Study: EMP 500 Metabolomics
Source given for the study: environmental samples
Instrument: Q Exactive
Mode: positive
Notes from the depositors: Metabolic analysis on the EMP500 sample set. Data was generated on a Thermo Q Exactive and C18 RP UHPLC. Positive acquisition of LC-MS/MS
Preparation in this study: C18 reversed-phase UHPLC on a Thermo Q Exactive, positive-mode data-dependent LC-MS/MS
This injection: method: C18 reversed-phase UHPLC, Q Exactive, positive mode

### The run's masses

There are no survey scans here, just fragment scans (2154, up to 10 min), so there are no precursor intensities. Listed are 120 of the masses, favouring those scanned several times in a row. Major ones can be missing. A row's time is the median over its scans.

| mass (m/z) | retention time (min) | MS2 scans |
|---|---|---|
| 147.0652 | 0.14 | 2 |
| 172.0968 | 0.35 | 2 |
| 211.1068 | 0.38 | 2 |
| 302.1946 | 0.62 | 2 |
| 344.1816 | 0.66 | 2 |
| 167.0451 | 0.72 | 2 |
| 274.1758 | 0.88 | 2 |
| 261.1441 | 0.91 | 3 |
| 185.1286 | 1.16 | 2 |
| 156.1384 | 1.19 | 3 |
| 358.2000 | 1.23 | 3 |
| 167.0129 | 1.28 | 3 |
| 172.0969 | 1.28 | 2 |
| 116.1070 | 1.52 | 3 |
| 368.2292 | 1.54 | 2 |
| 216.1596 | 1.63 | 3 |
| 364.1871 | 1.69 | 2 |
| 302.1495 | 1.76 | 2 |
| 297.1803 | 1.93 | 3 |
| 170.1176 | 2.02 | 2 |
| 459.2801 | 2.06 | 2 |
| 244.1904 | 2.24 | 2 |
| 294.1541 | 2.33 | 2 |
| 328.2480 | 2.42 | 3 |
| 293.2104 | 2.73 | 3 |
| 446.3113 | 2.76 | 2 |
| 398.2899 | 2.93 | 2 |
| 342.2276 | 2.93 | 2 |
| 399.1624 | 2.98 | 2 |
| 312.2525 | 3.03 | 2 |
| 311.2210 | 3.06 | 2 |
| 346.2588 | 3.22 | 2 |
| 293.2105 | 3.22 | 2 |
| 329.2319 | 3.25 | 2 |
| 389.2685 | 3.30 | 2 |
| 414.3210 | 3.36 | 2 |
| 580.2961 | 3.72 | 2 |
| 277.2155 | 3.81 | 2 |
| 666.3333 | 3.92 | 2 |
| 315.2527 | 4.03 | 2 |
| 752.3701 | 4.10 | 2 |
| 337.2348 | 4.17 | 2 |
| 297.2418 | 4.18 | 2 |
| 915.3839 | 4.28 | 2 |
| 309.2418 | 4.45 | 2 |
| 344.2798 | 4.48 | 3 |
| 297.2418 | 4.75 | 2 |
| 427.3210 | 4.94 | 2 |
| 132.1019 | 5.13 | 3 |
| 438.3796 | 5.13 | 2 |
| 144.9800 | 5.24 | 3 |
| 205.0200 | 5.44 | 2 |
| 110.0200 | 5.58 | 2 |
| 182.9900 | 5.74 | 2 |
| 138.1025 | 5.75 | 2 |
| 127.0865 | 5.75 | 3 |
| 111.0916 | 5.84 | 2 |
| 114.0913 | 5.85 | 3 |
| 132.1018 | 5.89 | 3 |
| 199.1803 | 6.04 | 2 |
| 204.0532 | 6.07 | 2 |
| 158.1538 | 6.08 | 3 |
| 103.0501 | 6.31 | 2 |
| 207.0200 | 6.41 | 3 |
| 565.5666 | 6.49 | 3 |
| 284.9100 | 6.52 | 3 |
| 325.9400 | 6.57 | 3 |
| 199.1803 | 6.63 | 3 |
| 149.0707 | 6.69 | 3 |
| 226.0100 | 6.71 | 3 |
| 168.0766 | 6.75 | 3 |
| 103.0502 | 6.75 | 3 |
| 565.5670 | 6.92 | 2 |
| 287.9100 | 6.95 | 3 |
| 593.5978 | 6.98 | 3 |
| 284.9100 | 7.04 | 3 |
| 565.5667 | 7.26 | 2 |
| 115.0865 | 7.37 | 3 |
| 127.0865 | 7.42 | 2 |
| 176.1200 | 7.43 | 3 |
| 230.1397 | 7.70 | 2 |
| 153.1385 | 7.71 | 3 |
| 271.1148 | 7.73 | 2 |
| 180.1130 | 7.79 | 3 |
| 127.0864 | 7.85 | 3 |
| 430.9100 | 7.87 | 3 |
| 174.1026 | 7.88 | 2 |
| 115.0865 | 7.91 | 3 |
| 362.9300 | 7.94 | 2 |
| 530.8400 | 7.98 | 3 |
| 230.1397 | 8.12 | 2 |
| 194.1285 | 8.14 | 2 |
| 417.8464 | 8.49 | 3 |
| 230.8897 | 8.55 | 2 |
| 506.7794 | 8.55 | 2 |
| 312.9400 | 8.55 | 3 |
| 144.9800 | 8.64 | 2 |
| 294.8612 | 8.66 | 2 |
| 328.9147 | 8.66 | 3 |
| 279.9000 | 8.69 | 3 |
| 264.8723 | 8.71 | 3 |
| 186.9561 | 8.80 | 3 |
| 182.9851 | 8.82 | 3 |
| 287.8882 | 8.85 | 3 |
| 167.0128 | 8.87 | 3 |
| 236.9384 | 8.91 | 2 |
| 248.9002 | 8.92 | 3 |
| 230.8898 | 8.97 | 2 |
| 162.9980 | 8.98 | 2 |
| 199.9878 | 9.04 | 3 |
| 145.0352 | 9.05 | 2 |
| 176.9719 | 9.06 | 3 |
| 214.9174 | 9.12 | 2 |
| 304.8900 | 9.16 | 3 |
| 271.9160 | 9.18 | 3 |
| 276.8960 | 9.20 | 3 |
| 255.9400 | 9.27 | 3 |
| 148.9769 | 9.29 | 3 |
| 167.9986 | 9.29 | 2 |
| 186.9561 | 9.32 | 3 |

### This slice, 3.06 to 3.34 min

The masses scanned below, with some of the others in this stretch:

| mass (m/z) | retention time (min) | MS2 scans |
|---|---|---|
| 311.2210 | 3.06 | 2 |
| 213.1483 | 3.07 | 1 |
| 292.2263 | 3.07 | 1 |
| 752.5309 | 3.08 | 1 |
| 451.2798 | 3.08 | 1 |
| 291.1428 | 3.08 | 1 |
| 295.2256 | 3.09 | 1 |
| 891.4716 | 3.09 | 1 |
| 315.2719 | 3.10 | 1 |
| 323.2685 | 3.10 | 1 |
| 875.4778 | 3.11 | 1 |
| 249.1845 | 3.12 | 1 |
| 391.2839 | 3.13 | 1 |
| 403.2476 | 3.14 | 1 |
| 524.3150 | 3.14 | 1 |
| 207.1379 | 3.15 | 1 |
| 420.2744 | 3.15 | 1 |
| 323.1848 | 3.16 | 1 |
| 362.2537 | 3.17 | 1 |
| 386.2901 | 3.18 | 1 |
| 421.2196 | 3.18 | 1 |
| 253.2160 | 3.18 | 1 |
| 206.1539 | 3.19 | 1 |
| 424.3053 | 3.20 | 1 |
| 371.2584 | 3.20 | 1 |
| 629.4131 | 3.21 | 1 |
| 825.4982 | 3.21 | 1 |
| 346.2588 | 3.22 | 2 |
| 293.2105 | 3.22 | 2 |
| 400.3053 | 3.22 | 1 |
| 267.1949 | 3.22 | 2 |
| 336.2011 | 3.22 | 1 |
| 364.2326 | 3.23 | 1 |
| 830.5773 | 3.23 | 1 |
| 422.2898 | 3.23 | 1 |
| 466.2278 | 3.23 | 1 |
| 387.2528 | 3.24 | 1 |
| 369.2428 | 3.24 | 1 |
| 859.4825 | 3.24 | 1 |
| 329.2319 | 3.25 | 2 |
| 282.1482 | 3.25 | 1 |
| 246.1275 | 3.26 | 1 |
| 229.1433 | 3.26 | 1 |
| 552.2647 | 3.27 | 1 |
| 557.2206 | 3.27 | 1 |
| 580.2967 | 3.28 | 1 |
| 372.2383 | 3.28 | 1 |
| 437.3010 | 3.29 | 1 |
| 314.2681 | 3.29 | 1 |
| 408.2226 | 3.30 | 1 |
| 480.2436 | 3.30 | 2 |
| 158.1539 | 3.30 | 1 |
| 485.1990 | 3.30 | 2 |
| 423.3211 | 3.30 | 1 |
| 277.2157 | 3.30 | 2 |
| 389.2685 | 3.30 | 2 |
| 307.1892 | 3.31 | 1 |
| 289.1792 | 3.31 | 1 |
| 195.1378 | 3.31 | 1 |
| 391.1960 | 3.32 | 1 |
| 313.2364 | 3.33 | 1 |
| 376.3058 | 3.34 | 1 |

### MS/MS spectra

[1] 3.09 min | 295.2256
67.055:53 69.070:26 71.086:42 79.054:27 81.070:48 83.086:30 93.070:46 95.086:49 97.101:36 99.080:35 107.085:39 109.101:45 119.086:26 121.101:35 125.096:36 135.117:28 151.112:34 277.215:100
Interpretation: Losses: H2O (water) to 277.215. C18H30O3, seen as [M+H]+: FA 18:3;O. Only the carbons, unsaturation and extra oxygens of the chain are known. Compound class: fatty acid.

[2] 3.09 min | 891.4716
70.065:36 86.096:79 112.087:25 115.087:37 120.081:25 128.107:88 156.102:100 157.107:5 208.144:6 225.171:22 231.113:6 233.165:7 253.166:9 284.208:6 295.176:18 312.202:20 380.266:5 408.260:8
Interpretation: Small ions: 156.102 C8H14NO2+, 120.081 C8H10N+, 115.087 C5H11N2O+, 86.096 C5H12N+, 70.065 C4H8N+. Possible markers: 120.081 (phenylalanine immonium), 86.096 (leucine or isoleucine immonium), 70.065 (proline immonium). No formula scored well. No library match.

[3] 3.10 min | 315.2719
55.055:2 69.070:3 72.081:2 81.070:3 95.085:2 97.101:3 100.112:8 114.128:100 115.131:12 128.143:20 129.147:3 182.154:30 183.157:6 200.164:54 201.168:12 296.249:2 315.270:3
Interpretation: Likely formula C18H35NO3 ([M+H]+, ion C18H36NO3+). The selected precursor is its M+1 isotope peak.

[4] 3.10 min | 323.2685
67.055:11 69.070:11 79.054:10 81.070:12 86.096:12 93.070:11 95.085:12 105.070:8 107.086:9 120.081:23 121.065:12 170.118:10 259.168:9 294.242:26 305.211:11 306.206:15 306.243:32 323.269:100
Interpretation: Tentative composition C19H35N2O2+.

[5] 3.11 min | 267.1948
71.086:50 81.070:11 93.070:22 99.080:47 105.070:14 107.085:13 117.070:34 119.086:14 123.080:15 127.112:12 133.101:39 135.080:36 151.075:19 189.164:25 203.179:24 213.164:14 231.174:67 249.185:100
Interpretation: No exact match. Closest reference: FA 18:2;O ([M+H]+ 297.2424), shifted by -30.0470 (-C2H6). Formula C16H26O3, [M+H]+. The formula is firmer than the structure.

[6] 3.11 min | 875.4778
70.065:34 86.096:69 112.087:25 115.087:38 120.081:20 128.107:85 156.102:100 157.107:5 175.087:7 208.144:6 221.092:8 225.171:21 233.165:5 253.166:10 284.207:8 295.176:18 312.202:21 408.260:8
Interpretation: Tentative composition C44H63N10O9+. Likely class: Carboxylic acids and derivatives.

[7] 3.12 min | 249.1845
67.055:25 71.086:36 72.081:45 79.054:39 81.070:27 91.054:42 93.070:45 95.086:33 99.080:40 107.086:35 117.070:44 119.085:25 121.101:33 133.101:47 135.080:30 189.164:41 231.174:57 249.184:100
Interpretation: Ion formula C16H25O2+; adduct and structure open.

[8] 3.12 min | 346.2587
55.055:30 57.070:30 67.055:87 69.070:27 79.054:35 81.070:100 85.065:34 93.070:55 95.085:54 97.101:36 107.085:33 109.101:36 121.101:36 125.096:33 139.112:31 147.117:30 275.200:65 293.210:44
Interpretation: Peaks explained: 275.200 C18H27O2+, 93.070 C7H9+, 81.070 C6H9+, 67.055 C5H7+. Likely formula C18H32O5 ([M+NH4]+, ion C18H36NO5+).

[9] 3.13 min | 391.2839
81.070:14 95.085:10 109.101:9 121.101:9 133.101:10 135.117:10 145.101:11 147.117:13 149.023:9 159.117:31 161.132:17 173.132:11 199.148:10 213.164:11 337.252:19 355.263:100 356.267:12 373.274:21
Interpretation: Likely formula C24H38O4 ([M+H]+, ion C24H39O4+). Likely class: Steroids and steroid derivatives.
Possible structures for C24H38O4 [M+H]+ (probability): CC(CCC(=O)O)C1CCC2C3CC(=O)C4CC(O)CCC4(C)C3CCC12C (0.09); 3beta,7beta-Dihydroxychol-5-en-24-oic Acid, CC(CCC(=O)O)C1CCC2C3C(O)C=C4CC(O)CCC4(C)C3CCC12C (0.05); none of these (0.86)

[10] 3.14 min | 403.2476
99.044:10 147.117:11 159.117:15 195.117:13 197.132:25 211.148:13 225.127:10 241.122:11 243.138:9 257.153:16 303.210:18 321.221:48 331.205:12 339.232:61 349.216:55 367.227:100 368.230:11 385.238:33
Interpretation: [M+H]+, C24H34O5, C12CCC(C(C)CCC(=O)O)C1(C)C(=O)CC1C2C(=O)CC2CC(=O)CCC21C, Dehydrocholic acid [level 2]. (Lipids and lipid-like molecules / Steroids and steroid derivatives)

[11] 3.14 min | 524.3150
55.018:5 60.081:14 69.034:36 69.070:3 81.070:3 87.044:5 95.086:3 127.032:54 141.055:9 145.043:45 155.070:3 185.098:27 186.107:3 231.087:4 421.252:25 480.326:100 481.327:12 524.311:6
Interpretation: Losses from the precursor: CO2 to 480.326. Small ions: 141.055 C7H9O3+, 69.034 C4H5O+, 60.081 C3H10N+, 55.018 C3H3O+. Candidate ion formulas, none certain: C27H46N3O5S+ 0.27. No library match.

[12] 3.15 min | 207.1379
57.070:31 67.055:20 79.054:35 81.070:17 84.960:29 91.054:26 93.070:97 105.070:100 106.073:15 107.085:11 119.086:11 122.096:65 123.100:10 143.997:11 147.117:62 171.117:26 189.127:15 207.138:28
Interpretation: Ion formula C13H19O2+; adduct and structure open.

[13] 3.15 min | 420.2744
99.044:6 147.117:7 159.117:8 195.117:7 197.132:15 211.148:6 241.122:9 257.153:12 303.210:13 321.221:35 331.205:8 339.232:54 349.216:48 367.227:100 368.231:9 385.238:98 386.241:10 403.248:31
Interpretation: Appears at about the same time as scan 10, and the two masses fit one molecule, C24H34O5, as [M+H]+ there and [M+NH4]+ here. Tentative: Dehydrocholic acid (C24H34O5, [M+NH4]+), O=C1CC2C(C(=O)CC3CC(=O)CCC32C)C2CCC(C(C)CCC(=O)O)C12C, or a close isomer. (Lipids and lipid-like molecules > Steroids and steroid derivatives)

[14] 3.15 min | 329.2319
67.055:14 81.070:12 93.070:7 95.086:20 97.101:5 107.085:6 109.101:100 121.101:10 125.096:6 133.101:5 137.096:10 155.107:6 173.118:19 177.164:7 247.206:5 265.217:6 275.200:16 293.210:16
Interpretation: Elutes with scan 8, and the two masses fit one molecule, C18H32O5, as [M+NH4]+ there and [M+H]+ here. So this ion is probably C18H33O5+.

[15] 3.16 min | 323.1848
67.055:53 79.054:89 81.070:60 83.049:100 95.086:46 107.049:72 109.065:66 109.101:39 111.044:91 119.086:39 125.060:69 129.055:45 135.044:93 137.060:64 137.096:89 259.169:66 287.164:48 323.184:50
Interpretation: Fragment formulas: 137.096 C9H13O+, 135.044 C8H7O2+, 111.044 C6H7O2+, 107.049 C7H7O+, 83.049 C5H7O+, 79.054 C6H7+. Ion formula C18H27O5+; adduct and structure open.

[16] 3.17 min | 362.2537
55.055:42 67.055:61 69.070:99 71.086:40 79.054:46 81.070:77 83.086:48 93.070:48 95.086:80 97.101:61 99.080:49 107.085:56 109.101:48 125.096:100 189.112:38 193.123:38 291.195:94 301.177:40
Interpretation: Likely formula C18H32O6 ([M+NH4]+, ion C18H36NO6+).

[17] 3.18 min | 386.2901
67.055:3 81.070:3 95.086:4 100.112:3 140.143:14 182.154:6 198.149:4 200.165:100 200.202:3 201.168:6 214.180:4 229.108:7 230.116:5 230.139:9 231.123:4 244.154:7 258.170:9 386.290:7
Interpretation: Fragments: 258.170 C13H24NO4+, 244.154 C12H22NO4+, 230.139 C11H20NO4+, 229.108 C11H17O5+, 200.165 C11H22NO2+, 140.143 C9H18N+. Tentative composition C21H40NO5+.

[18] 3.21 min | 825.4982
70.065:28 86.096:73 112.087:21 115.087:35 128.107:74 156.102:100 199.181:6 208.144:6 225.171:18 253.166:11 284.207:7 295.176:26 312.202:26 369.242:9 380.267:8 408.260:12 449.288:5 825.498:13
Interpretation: Small ions: 156.102 C8H14NO2+, 115.087 C5H11N2O+, 112.087 C5H10N3+, 86.096 C5H12N+, 70.065 C4H8N+. Possible markers: 86.096 (leucine or isoleucine immonium), 70.065 (proline immonium). No formula scored well. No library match.

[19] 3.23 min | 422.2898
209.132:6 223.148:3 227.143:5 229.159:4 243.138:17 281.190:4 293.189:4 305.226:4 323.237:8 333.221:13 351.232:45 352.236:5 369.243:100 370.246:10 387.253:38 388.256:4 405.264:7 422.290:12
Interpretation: Losses from the precursor: H2O + NH3 to 387.253. [M+NH4]+ of C24H36O5; a weak lead is 3a-7,12-diketo-cholanic-acid, CC(CCC(=O)O)C1CCC2C3C(=O)CC4CC(O)CCC4(C)C3CC(=O)C12C or something close to it. Likely class: Steroids and steroid derivatives.
Possible structures for C24H36O5 [M+NH4]+ (probability): 3a-7,12-diketo-cholanic-acid, CC(CCC(=O)O)C1CCC2C3C(=O)CC4CC(O)CCC4(C)C3CC(=O)C12C (0.46); none of these (0.54)

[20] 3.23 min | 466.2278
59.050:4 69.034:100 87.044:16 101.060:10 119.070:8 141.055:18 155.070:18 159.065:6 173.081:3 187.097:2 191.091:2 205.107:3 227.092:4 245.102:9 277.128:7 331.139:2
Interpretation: Likely formula C20H32O11 ([M+NH4]+, ion C20H36NO11+). Likely class: Carboxylic acids and derivatives.

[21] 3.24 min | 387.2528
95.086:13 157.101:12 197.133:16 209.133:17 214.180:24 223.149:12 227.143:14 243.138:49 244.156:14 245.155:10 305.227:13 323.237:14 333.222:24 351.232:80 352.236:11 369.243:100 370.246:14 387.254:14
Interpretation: Comes out with scan 19, and together they fit one molecule, C24H36O5, as [M+NH4]+ there and [M+H-H2O]+ here. That would make the ion C24H35O4+.

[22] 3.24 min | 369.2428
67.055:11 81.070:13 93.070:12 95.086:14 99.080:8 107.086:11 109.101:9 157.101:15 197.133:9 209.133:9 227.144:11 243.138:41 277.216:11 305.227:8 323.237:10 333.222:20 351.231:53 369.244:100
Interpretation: Comes out with scan 19, and the two masses fit one molecule, C24H36O5, as [M+NH4]+ there and [M+H-2H2O]+ here. The ion is then C24H33O3+.

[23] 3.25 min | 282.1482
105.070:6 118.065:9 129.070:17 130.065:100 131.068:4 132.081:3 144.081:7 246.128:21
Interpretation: Assigned product ions: 246.128 C18H16N+, 144.081 C10H10N+, 130.065 C9H8N+, 129.070 C10H9+, 118.065 C8H8N+, 105.070 C8H9+. Likely formula C18H19NO2 ([M+H]+, ion C18H20NO2+). Likely class: Indoles and derivatives.
Possible structures for C18H19NO2 [M+H]+ (probability): 1-(1H-indol-3-yl)-4-phenylbutane-2,3-diol, OC(Cc1ccccc1)C(O)Cc1c[nH]c2ccccc12 (in silico) (0.19); none of these (0.81)

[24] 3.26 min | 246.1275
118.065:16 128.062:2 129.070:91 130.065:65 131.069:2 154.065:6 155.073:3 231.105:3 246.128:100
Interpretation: Comes out with scan 23, and together they fit one molecule, C18H19NO2, as [M+H]+ there and [M+H-2H2O]+ here. The ion is then C18H16N+.

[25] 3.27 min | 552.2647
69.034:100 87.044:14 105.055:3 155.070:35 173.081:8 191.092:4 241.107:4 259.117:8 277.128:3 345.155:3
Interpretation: Likely CC(O)CC(=O)OC(C)CC(=O)OC(C)CC(=O)OC(C)CC(=O)OC(C)CC(=O)OC(C)CC(=O)O (C24H38O13, [M+NH4]+). Likely class: Carboxylic acids and derivatives.
Possible structures for C24H38O13 [M+NH4]+ (probability): CC(O)CC(=O)OC(C)CC(=O)OC(C)CC(=O)OC(C)CC(=O)OC(C)CC(=O)OC(C)CC(=O)O (0.79); none of these (0.21)

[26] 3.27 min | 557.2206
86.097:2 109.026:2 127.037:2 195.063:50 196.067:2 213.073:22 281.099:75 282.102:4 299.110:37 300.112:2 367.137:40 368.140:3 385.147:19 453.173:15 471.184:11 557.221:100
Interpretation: Comes out with scan 25, and the two masses fit one molecule, C24H38O13, as [M+NH4]+ there and [M+Na]+ here. Likely CC(O)CC(=O)OC(C)CC(=O)OC(C)CC(=O)OC(C)CC(=O)OC(C)CC(=O)OC(C)CC(=O)O (C24H38O13, [M+Na]+). Likely class: Carboxylic acids and derivatives.
Possible structures for C24H38O13 [M+Na]+ (probability): CC(O)CC(=O)OC(C)CC(=O)OC(C)CC(=O)OC(C)CC(=O)OC(C)CC(=O)OC(C)CC(=O)O (0.79); none of these (0.21)

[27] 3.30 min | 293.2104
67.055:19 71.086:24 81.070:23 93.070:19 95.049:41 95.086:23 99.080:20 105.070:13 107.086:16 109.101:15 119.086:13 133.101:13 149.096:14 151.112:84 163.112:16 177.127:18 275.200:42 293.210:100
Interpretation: Comes out with scan 8, and the two masses fit one molecule, C18H32O5, as [M+NH4]+ there and [M+H-2H2O]+ here. The ion is then C18H29O3+.

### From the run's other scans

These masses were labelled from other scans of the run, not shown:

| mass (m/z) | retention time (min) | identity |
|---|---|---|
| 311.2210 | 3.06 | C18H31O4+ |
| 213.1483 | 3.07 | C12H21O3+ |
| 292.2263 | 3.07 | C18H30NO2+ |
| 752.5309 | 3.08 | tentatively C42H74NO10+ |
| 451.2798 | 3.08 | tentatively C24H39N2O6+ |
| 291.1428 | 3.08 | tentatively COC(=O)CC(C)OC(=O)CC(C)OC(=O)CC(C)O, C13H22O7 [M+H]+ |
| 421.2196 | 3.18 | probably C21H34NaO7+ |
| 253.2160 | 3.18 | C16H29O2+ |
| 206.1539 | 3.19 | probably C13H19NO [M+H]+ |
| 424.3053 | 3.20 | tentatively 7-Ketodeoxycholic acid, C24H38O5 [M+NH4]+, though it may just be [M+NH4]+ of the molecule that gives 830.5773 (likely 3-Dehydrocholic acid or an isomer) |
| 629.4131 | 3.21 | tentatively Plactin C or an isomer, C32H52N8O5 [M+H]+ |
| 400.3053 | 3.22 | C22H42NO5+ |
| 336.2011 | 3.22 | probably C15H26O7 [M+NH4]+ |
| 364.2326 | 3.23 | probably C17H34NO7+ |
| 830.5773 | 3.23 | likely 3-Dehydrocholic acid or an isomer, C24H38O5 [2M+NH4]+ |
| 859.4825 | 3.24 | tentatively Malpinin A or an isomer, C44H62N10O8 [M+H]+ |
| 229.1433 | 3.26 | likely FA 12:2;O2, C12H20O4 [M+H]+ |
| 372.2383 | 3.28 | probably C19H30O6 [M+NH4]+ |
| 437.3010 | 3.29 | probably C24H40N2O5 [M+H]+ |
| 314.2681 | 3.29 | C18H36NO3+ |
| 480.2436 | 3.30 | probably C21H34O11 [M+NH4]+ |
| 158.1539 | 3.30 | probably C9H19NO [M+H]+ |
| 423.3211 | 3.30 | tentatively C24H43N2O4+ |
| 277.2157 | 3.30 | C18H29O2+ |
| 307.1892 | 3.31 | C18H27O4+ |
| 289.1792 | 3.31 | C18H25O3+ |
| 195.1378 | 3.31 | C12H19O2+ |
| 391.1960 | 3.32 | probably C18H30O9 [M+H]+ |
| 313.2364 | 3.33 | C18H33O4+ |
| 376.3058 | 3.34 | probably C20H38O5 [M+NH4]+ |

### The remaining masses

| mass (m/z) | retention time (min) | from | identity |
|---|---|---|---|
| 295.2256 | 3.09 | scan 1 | putatively FA 18:3;O, C18H30O3 [M+H]+ |
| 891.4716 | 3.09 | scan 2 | unassigned |
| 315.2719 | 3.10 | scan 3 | perhaps an isotope peak of C18H36NO3+ |
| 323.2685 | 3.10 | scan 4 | tentatively C19H35N2O2+ |
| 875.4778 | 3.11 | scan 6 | tentatively C44H63N10O9+ |
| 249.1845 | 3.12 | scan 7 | C16H25O2+ |
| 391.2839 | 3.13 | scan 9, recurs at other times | probably C24H38O4 [M+H]+ (perhaps background, or a peak's tail) |
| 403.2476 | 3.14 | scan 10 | putatively Dehydrocholic acid, C24H34O5 [M+H]+ |
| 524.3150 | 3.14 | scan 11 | unassigned |
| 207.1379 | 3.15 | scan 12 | C13H19O2+ |
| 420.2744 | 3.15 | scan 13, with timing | probably [M+NH4]+ of the molecule that gives 403.2476 (putatively Dehydrocholic acid) |
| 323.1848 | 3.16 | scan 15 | C18H27O5+ |
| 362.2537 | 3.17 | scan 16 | probably C18H32O6 [M+NH4]+ |
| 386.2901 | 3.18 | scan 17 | tentatively C21H40NO5+ |
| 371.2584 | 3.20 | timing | probably [M+H-2H2O]+ of the molecule that gives 830.5773 (likely 3-Dehydrocholic acid or an isomer) |
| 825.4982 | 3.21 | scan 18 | unassigned |
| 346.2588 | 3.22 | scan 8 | probably C18H32O5 [M+NH4]+ |
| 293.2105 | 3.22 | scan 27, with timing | probably [M+H-2H2O]+ of the molecule that gives 346.2588 (C18H32O5) |
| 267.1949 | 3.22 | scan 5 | probably C16H26O3 [M+H]+ |
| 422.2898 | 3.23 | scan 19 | tentatively 3a-7,12-diketo-cholanic-acid or an isomer, C24H36O5 [M+NH4]+ |
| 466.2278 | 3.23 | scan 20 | probably C20H32O11 [M+NH4]+ |
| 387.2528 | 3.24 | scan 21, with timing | probably [M+H-H2O]+ of the molecule that gives 422.2898 (tentatively 3a-7,12-diketo-cholanic-acid or an isomer) |
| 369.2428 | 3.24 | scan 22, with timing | probably [M+H-2H2O]+ of the molecule that gives 422.2898 (tentatively 3a-7,12-diketo-cholanic-acid or an isomer) |
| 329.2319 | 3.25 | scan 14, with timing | probably [M+H]+ of the molecule that gives 346.2588 (C18H32O5) |
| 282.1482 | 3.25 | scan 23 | probably C18H19NO2 [M+H]+ |
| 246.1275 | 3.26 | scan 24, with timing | probably [M+H-2H2O]+ of the molecule that gives 282.1482 (C18H19NO2) |
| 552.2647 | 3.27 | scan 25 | likely CC(O)CC(=O)OC(C)CC(=O)OC(C)CC(=O)OC(C)CC(=O)OC(C)CC(=O)OC(C)CC(=O)O, C24H38O13 [M+NH4]+, usually a lab contaminant |
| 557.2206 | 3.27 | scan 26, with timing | probably [M+Na]+ of the molecule that gives 552.2647 (C24H38O13), usually a lab contaminant |
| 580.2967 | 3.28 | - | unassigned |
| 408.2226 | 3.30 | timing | probably [M+NH4]+ of the molecule that gives 391.1960 (C18H30O9) |
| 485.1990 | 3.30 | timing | probably [M+Na]+ of the molecule that gives 480.2436 (C21H34O11) |
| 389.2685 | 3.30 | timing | probably [M+H-H2O]+ of the molecule that gives 830.5773 (likely 3-Dehydrocholic acid or an isomer) |

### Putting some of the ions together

- At 3.14 min, 2 masses probably come from one molecule, putatively Dehydrocholic acid (C24H34O5): 403.2476 [M+H]+ and 420.2744 [M+NH4]+.
- At 3.22 min, 3 masses probably come from one molecule, C18H32O5: 346.2588 [M+NH4]+, 329.2319 [M+H]+ and 293.2105 [M+H-2H2O]+.
- At 3.23 min, 3 masses probably come from one molecule, likely 3-Dehydrocholic acid or an isomer (C24H38O5): 830.5773 [2M+NH4]+, 389.2685 [M+H-H2O]+ and 371.2584 [M+H-2H2O]+.
- At 3.23 min, 3 masses probably come from one molecule, tentatively 3a-7,12-diketo-cholanic-acid or an isomer (C24H36O5): 422.2898 [M+NH4]+, 387.2528 [M+H-H2O]+ and 369.2428 [M+H-2H2O]+.
- At 3.25 min, 2 masses probably come from one molecule, C18H19NO2: 282.1482 [M+H]+ and 246.1275 [M+H-2H2O]+.
- At 3.27 min, 2 masses probably come from one molecule, likely CC(O)CC(=O)OC(C)CC(=O)OC(C)CC(=O)OC(C)CC(=O)OC(C)CC(=O)OC(C)CC(=O)O (C24H38O13), usually a lab contaminant: 552.2647 [M+NH4]+ and 557.2206 [M+Na]+.
- At 3.30 min, 2 masses probably come from one molecule, C21H34O11: 480.2436 [M+NH4]+ and 485.1990 [M+Na]+.
- At 3.32 min, 2 masses probably come from one molecule, C18H30O9: 391.1960 [M+H]+ and 408.2226 [M+NH4]+.